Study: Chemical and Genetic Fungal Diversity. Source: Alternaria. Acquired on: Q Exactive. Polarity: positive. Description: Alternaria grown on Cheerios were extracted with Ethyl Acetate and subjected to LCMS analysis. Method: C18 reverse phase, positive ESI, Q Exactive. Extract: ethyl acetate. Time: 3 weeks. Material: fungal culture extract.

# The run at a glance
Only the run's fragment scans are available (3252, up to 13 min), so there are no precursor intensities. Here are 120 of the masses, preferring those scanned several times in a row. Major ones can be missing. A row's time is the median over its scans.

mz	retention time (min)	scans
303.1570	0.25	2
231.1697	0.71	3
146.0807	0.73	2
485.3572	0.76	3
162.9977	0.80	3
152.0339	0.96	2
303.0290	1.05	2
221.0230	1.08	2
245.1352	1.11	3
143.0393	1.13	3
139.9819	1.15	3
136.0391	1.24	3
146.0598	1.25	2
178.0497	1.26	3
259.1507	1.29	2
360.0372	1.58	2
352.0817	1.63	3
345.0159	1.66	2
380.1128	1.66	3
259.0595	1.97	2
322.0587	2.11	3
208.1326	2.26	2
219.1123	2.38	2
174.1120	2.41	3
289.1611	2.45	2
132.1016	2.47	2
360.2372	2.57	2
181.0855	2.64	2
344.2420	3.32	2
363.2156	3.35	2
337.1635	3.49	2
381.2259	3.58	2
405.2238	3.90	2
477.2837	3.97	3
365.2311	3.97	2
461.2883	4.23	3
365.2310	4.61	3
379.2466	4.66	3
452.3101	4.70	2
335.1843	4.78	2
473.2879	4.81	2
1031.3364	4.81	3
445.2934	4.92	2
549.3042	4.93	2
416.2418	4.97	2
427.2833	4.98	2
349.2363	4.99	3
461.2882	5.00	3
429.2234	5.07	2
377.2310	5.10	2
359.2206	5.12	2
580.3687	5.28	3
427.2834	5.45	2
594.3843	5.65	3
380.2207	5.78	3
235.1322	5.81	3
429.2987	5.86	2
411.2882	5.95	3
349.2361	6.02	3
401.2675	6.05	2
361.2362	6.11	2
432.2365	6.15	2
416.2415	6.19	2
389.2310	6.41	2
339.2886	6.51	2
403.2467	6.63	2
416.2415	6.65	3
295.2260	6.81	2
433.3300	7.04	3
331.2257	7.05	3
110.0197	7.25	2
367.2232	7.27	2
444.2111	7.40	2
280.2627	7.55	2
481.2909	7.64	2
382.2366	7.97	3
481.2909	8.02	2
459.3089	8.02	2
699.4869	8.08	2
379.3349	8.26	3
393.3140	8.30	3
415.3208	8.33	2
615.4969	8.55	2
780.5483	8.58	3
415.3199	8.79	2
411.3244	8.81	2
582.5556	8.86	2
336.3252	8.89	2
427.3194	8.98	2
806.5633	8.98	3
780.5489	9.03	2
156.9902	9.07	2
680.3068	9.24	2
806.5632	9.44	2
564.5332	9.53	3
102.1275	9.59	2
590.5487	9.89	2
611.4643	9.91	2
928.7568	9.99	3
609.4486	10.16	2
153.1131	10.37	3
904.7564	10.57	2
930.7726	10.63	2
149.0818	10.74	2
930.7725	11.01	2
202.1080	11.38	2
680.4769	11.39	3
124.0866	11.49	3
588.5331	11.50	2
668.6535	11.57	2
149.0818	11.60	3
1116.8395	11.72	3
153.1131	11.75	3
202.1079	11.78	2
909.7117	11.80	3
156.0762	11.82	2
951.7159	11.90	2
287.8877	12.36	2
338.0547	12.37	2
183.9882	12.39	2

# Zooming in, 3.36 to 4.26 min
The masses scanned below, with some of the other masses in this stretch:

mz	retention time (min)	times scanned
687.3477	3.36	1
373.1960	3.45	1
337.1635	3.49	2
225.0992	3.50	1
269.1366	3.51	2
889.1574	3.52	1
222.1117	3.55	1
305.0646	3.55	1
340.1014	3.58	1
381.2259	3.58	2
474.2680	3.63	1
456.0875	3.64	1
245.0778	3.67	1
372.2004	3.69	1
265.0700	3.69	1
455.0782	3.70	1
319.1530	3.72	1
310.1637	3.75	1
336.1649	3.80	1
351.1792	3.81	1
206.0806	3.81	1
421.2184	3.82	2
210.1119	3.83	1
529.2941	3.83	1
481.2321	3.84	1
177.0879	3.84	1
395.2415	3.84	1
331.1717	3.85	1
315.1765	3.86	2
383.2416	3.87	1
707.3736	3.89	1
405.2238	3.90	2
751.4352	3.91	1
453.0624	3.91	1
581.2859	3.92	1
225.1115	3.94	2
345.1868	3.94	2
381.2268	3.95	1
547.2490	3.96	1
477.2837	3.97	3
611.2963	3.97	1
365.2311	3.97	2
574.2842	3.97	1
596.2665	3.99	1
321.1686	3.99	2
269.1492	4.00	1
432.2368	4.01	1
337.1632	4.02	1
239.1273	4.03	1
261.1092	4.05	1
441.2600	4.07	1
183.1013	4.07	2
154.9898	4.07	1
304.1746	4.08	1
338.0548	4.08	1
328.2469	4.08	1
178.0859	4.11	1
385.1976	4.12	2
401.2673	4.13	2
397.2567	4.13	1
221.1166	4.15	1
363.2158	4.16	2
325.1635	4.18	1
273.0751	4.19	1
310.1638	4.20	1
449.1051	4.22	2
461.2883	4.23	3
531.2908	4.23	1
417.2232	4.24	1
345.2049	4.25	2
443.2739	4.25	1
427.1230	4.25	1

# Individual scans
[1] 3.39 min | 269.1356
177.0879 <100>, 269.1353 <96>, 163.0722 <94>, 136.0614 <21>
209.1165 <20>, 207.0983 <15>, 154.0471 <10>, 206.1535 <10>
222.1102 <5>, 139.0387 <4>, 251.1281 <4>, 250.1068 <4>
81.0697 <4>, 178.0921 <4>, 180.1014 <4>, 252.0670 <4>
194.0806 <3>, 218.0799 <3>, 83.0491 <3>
Composition C12H22NaO5+; not identified further. This ion alone may not settle the call.

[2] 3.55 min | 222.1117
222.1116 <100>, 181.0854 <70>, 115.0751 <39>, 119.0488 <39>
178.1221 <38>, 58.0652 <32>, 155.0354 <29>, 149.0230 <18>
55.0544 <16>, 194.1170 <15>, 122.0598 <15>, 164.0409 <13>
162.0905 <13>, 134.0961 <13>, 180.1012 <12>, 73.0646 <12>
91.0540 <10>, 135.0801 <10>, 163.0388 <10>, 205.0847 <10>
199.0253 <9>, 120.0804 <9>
Composition C12H16NO3+; not identified further.

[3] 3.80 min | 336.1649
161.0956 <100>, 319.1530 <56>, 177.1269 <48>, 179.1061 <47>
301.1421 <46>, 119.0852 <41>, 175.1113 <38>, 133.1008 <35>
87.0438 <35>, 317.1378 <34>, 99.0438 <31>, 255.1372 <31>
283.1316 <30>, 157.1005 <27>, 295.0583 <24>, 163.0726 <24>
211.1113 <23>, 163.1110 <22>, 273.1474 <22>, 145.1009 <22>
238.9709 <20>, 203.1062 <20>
Tentative composition C14H26NO8+. The call may need more than this one scan.

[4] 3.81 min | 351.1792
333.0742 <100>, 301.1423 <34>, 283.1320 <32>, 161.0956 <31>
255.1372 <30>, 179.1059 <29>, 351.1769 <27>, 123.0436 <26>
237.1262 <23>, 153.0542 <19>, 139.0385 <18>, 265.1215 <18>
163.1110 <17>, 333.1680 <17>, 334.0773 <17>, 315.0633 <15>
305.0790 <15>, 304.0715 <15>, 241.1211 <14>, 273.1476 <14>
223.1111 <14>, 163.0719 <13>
Ion C19H27O6+, likely [M+H]+ of C19H26O6; structure open.
Chance of each structure for C19H26O6 [M+H]+:
  COC(=O)C(C)=CCCC(C)=CCC1(CC(=O)O)CC(=O)CCC1=O 0.07
  C=C(CCC(=O)O)C1CCC2(C)OC3=C(CC12)C(=O)C(OC)CC3O (in silico) 0.03
  not listed 0.90

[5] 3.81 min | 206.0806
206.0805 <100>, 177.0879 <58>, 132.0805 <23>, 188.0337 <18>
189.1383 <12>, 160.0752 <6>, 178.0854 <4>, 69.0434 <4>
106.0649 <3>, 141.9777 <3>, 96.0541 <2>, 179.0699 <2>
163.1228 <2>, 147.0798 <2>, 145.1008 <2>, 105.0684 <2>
Fragment formulas: 179.0699 C10H11O3+, 178.0854 C10H12NO2+, 160.0752 C10H10NO+, 132.0805 C9H10N+, 106.0649 C7H8N+. Tentative composition C11H12NO3+.

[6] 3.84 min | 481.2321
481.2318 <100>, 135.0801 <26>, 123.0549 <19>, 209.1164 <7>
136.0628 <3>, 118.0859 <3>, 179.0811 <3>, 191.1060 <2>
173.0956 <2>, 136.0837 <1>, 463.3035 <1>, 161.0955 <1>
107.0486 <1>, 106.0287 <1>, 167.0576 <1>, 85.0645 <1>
Ion C27H33N2O6+, likely [M+H]+ of C27H32N2O6; structure open.

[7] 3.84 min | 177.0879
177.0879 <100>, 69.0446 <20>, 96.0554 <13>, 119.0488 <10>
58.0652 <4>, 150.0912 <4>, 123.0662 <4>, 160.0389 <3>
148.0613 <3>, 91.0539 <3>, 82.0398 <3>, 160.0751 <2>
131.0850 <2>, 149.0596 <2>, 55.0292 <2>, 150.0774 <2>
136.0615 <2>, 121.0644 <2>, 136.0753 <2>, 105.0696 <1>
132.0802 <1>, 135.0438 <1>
Assigned ions: 123.0662 C5H7N4+, 96.0554 C4H6N3+, 69.0446 C3H5N2+. Tentative composition C7H9N6+.

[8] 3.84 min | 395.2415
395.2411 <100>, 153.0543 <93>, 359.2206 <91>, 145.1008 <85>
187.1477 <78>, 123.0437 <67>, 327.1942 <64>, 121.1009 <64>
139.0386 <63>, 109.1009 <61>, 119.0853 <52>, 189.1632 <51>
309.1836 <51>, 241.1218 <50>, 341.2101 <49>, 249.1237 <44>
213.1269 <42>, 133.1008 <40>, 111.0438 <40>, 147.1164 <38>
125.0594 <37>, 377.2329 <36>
Ion C22H35O6+, likely [M+H]+ of C22H34O6; structure open. Class: Prenol lipids.
Chance of each structure for C22H34O6 [M+H]+:
  Guignardone W, COC1CC(O)C2=C(CC3C(C(C)=CCC(O)C(C)(C)O)CCC3(C)O2)C1=O 0.35
  not listed 0.65

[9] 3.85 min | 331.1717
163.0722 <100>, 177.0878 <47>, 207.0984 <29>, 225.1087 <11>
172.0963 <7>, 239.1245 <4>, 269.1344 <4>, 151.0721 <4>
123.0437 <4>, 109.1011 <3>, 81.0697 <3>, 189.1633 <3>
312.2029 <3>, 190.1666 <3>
Assigned product ions: 225.1087 C8H13N6O2+, 177.0878 C7H9N6+, 163.0722 C6H7N6+. Tentative composition C12H23N6O5+.
Chance of each structure:
  COCN(COC)c1nc(NC=O)nc(N(COC)COC)n1 as [M+H]+ 0.08
  COCN(CO)c1nc(N(CO)COC)nc(N(CO)COC)n1 as [M+H-H2O]+ 0.06
  COCN(CO)c1nc(N(CO)CO)nc(N(COC)COC)n1 as [M+H-H2O]+ 0.03
  not listed 0.83

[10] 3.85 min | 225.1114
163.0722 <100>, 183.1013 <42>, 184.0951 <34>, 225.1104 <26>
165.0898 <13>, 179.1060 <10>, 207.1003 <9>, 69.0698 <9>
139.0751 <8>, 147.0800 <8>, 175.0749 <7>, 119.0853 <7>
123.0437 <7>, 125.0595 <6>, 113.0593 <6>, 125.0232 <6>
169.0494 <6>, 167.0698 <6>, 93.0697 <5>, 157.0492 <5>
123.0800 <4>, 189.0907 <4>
Composition C12H17O4+; not identified further. Some main peaks are unassigned, so the spectrum may be mixed.

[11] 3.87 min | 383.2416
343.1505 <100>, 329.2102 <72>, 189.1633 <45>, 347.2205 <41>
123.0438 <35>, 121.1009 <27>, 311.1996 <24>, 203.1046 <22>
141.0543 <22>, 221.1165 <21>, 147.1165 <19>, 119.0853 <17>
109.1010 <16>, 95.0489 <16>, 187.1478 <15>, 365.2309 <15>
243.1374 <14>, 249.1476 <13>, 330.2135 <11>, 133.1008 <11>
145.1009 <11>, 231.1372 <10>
Fragment formulas: 347.2205 C21H31O4+, 329.2102 C21H29O3+, 311.1996 C21H27O2+, 189.1633 C14H21+, 123.0438 C7H7O2+, 121.1009 C9H13+. Ion C21H35O6+, likely [M+H]+ of C21H34O6; structure open. Class: Prenol lipids.

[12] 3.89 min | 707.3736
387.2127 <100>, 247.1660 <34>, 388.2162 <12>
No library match. Tentative formulas, best first: C39H56NaO10+ 0.28.

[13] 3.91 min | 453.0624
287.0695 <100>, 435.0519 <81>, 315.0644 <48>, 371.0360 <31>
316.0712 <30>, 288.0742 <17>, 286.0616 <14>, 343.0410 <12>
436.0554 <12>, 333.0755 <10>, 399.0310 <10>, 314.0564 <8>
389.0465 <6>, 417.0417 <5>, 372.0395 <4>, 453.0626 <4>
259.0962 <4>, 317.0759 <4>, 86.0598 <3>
Ion C23H17O8S+, likely [M+H]+ of C23H16O8S; structure open.

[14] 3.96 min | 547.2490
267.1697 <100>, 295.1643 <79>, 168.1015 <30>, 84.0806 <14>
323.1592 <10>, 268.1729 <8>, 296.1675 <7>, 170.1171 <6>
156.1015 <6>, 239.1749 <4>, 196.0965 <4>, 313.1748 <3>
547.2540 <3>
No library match. Tentative formulas, best first: C24H39N2O12+ 0.63; C25H43N2O7S2+ 0.33. Low-mass fragments fit 170.1171 C9H16NO2+, 156.1015 C8H14NO2+, 84.0806 C5H10N+.

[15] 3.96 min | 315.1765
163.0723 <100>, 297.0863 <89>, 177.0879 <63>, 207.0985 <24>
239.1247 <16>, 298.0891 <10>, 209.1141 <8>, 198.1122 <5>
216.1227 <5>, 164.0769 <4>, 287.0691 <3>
Tentative composition C12H23N6O4+. This ion alone may not settle the call.

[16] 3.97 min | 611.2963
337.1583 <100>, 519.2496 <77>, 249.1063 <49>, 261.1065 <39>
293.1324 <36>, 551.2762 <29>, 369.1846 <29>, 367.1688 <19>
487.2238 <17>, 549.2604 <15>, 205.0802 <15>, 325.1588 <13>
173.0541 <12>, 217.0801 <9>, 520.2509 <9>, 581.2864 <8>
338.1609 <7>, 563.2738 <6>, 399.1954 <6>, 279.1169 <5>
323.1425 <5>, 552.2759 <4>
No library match. No confident formula. Precursor loses C2H4O2 to 551.2762.

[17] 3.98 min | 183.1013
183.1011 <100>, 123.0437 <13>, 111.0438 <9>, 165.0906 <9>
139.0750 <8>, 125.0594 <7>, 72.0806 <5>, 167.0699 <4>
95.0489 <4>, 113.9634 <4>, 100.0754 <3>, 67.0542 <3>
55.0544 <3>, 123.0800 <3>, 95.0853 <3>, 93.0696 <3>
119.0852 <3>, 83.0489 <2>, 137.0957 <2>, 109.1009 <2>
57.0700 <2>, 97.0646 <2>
Ion C10H15O3+, likely [M+H]+ of C10H14O3; structure open.

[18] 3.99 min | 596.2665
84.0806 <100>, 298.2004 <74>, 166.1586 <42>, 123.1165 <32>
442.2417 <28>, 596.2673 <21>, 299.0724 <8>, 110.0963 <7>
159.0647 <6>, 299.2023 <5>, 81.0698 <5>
Tentative composition C27H43NNaO12+. This ion alone may not settle the call.

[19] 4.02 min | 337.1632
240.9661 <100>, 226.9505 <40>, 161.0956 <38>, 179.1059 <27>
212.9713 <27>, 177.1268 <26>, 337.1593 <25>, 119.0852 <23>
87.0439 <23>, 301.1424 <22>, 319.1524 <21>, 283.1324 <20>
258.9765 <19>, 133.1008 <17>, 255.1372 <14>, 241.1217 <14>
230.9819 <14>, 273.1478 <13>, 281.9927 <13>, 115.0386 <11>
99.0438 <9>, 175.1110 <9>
Ion C18H25O6+, likely [M+H]+ of C18H24O6; structure open.

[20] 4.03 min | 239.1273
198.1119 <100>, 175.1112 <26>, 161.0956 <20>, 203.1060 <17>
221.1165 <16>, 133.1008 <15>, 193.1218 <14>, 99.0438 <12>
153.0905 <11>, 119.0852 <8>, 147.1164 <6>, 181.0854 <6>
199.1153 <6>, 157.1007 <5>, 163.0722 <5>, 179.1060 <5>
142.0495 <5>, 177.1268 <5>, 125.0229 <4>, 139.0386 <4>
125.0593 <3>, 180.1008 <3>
Assigned ions: 221.1165 C13H17O3+, 203.1060 C13H15O2+, 193.1218 C12H17O2+, 175.1112 C12H15O+, 161.0956 C11H13O+, 133.1008 C10H13+. Ion C13H19O4+, likely [M+H]+ of C13H18O4; structure open.

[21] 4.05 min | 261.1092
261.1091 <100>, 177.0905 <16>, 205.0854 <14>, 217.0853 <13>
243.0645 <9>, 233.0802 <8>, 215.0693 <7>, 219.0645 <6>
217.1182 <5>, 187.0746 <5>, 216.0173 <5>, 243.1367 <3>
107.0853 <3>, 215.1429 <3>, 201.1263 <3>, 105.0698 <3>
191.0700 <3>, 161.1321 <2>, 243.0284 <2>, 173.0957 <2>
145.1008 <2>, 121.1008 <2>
Appears at about the same time as scan 20, and the two masses fit one molecule, C13H18O4, as [M+H]+ there and [M+Na]+ here. That would make the ion C13H18NaO4+.

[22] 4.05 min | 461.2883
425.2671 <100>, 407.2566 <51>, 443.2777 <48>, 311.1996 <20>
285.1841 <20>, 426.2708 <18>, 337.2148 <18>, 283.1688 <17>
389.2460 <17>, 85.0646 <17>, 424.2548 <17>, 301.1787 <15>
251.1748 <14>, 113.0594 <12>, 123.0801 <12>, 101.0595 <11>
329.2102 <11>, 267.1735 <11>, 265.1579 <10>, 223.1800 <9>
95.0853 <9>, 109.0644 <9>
Assigned product ions: 443.2777 C27H39O5+, 425.2671 C27H37O4+, 407.2566 C27H35O3+. Ion C27H41O6+, likely [M+H]+ of C27H40O6; structure open.

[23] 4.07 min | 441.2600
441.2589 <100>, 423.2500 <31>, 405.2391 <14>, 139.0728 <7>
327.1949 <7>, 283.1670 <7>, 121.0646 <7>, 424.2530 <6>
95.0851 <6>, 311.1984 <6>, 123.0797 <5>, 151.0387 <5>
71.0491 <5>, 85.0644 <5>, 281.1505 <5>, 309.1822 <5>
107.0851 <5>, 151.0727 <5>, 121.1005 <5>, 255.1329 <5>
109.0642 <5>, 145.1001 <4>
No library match. No confident formula. Precursor loses H2O to 423.2500, 2 H2O to 405.2391. Low-mass fragments fit 123.0797 C8H11O+, 121.0646 C8H9O+, 95.0851 C7H11+, 85.0644 C5H9O+, 71.0491 C4H7O+.

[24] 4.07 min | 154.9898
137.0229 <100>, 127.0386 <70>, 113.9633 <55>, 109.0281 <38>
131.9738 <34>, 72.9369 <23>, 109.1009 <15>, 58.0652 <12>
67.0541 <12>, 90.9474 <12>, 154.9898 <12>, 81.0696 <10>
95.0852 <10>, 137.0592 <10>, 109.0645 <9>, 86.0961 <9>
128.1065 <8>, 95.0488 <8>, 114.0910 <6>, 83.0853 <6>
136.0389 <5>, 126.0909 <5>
Reads as iron adduct ion (FeC4H7N2O+).

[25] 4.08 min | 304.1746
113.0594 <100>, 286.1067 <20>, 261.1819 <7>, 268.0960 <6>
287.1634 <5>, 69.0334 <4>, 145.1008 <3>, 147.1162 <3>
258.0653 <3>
Ion C14H26NO6+, likely [M+NH4]+ of C14H22O6; structure open.
Chance of each structure for C14H22O6 [M+NH4]+:
  C=C(C)C(=O)OCCOCCOCCOC(=O)C(=C)C 0.48
  not listed 0.52

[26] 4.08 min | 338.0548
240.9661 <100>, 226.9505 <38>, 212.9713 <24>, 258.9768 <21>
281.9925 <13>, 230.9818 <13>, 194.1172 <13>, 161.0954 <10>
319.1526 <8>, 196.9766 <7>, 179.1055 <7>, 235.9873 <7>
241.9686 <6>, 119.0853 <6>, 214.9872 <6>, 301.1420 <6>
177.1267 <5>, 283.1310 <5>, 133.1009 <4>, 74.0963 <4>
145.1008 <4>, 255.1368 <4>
Likely inorganic or metal-containing ion.

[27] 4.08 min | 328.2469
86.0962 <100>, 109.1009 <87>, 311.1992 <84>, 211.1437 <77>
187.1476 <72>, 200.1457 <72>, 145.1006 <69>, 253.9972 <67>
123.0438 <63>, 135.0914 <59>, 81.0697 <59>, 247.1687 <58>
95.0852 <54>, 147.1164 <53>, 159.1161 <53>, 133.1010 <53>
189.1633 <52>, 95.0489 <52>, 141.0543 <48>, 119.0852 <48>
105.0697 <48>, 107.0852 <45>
Assigned product ions: 247.1687 C16H23O2+, 145.1006 C11H13+, 123.0438 C7H7O2+, 109.1009 C8H13+, 95.0852 C7H11+, 81.0697 C6H9+. Tentative composition C18H34NO4+.

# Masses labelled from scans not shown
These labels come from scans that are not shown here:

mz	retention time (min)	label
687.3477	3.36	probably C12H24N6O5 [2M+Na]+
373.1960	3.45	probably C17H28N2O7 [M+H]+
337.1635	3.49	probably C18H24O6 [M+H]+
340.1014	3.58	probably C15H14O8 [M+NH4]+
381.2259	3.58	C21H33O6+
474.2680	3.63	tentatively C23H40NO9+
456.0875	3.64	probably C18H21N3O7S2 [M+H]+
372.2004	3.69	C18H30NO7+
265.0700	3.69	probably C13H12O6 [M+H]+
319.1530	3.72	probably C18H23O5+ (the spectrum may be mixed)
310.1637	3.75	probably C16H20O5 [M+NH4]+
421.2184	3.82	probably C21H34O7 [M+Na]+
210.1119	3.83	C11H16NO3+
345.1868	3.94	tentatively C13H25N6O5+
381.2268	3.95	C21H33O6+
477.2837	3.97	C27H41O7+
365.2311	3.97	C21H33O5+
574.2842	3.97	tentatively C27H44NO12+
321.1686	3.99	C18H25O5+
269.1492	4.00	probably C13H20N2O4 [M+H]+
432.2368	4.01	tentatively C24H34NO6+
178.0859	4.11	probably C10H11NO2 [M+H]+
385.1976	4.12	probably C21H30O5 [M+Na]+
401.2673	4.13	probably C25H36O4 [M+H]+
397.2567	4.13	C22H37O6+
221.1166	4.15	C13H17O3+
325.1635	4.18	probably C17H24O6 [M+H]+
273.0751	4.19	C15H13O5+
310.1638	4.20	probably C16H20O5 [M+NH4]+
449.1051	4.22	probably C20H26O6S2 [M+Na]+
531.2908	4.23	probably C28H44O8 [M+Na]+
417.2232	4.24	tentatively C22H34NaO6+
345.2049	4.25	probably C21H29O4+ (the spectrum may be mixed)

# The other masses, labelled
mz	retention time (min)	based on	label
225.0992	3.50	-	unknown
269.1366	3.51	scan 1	probably C12H22NaO5+
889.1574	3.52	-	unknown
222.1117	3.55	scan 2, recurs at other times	C12H16NO3+ (perhaps background, or a peak's tail)
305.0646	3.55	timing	probably [M+H-H2O]+ of the molecule that gives 340.1014 (C15H14O8)
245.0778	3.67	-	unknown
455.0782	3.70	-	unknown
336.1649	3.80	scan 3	tentatively C14H26NO8+
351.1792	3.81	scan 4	probably C19H26O6 [M+H]+
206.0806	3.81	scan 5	tentatively C11H12NO3+
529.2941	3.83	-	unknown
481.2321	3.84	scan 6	probably C27H32N2O6 [M+H]+
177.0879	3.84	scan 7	tentatively C7H9N6+
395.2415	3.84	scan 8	probably C22H34O6 [M+H]+
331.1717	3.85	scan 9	tentatively C12H23N6O5+
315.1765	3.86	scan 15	tentatively C12H23N6O4+
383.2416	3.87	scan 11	probably C21H34O6 [M+H]+
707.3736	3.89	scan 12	unknown
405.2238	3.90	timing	probably [M+Na]+ of the molecule that gives 383.2416 (C21H34O6)
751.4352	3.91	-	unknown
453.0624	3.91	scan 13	probably C23H16O8S [M+H]+
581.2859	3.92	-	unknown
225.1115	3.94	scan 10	probably C12H17O4+ (the spectrum may be mixed)
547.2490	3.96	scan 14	unknown
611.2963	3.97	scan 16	unknown
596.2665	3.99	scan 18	tentatively C27H43NNaO12+
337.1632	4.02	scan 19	probably C18H24O6 [M+H]+
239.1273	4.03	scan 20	probably C13H18O4 [M+H]+
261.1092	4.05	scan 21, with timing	probably [M+Na]+ of the molecule that gives 239.1273 (C13H18O4)
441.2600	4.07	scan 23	unknown
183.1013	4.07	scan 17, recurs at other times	probably C10H14O3 [M+H]+ (perhaps background, or a peak's tail)
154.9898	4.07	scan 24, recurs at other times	probably an iron adduct ion (perhaps background, or a peak's tail)
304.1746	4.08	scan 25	probably C14H22O6 [M+NH4]+
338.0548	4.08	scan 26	probably an inorganic or metal-containing ion
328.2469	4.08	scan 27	tentatively C18H34NO4+
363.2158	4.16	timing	probably [M+H]+ of the molecule that gives 385.1976 (C21H30O5)
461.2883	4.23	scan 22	probably C27H40O6 [M+H]+
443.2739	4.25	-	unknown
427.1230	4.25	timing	probably [M+H]+ of the molecule that gives 449.1051 (C20H26O6S2)

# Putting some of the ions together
- At 3.58 min, 2 masses probably come from one molecule, C15H14O8: 340.1014 [M+NH4]+ and 305.0646 [M+H-H2O]+.
- At 3.87 min, 2 masses probably come from one molecule, C21H34O6: 383.2416 [M+H]+ and 405.2238 [M+Na]+.
- At 4.03 min, 2 masses probably come from one molecule, C13H18O4: 239.1273 [M+H]+ and 261.1092 [M+Na]+.
- At 4.12 min, 2 masses probably come from one molecule, C21H30O5: 385.1976 [M+Na]+ and 363.2158 [M+H]+.
- At 4.22 min, 2 masses probably come from one molecule, C20H26O6S2: 449.1051 [M+Na]+ and 427.1230 [M+H]+.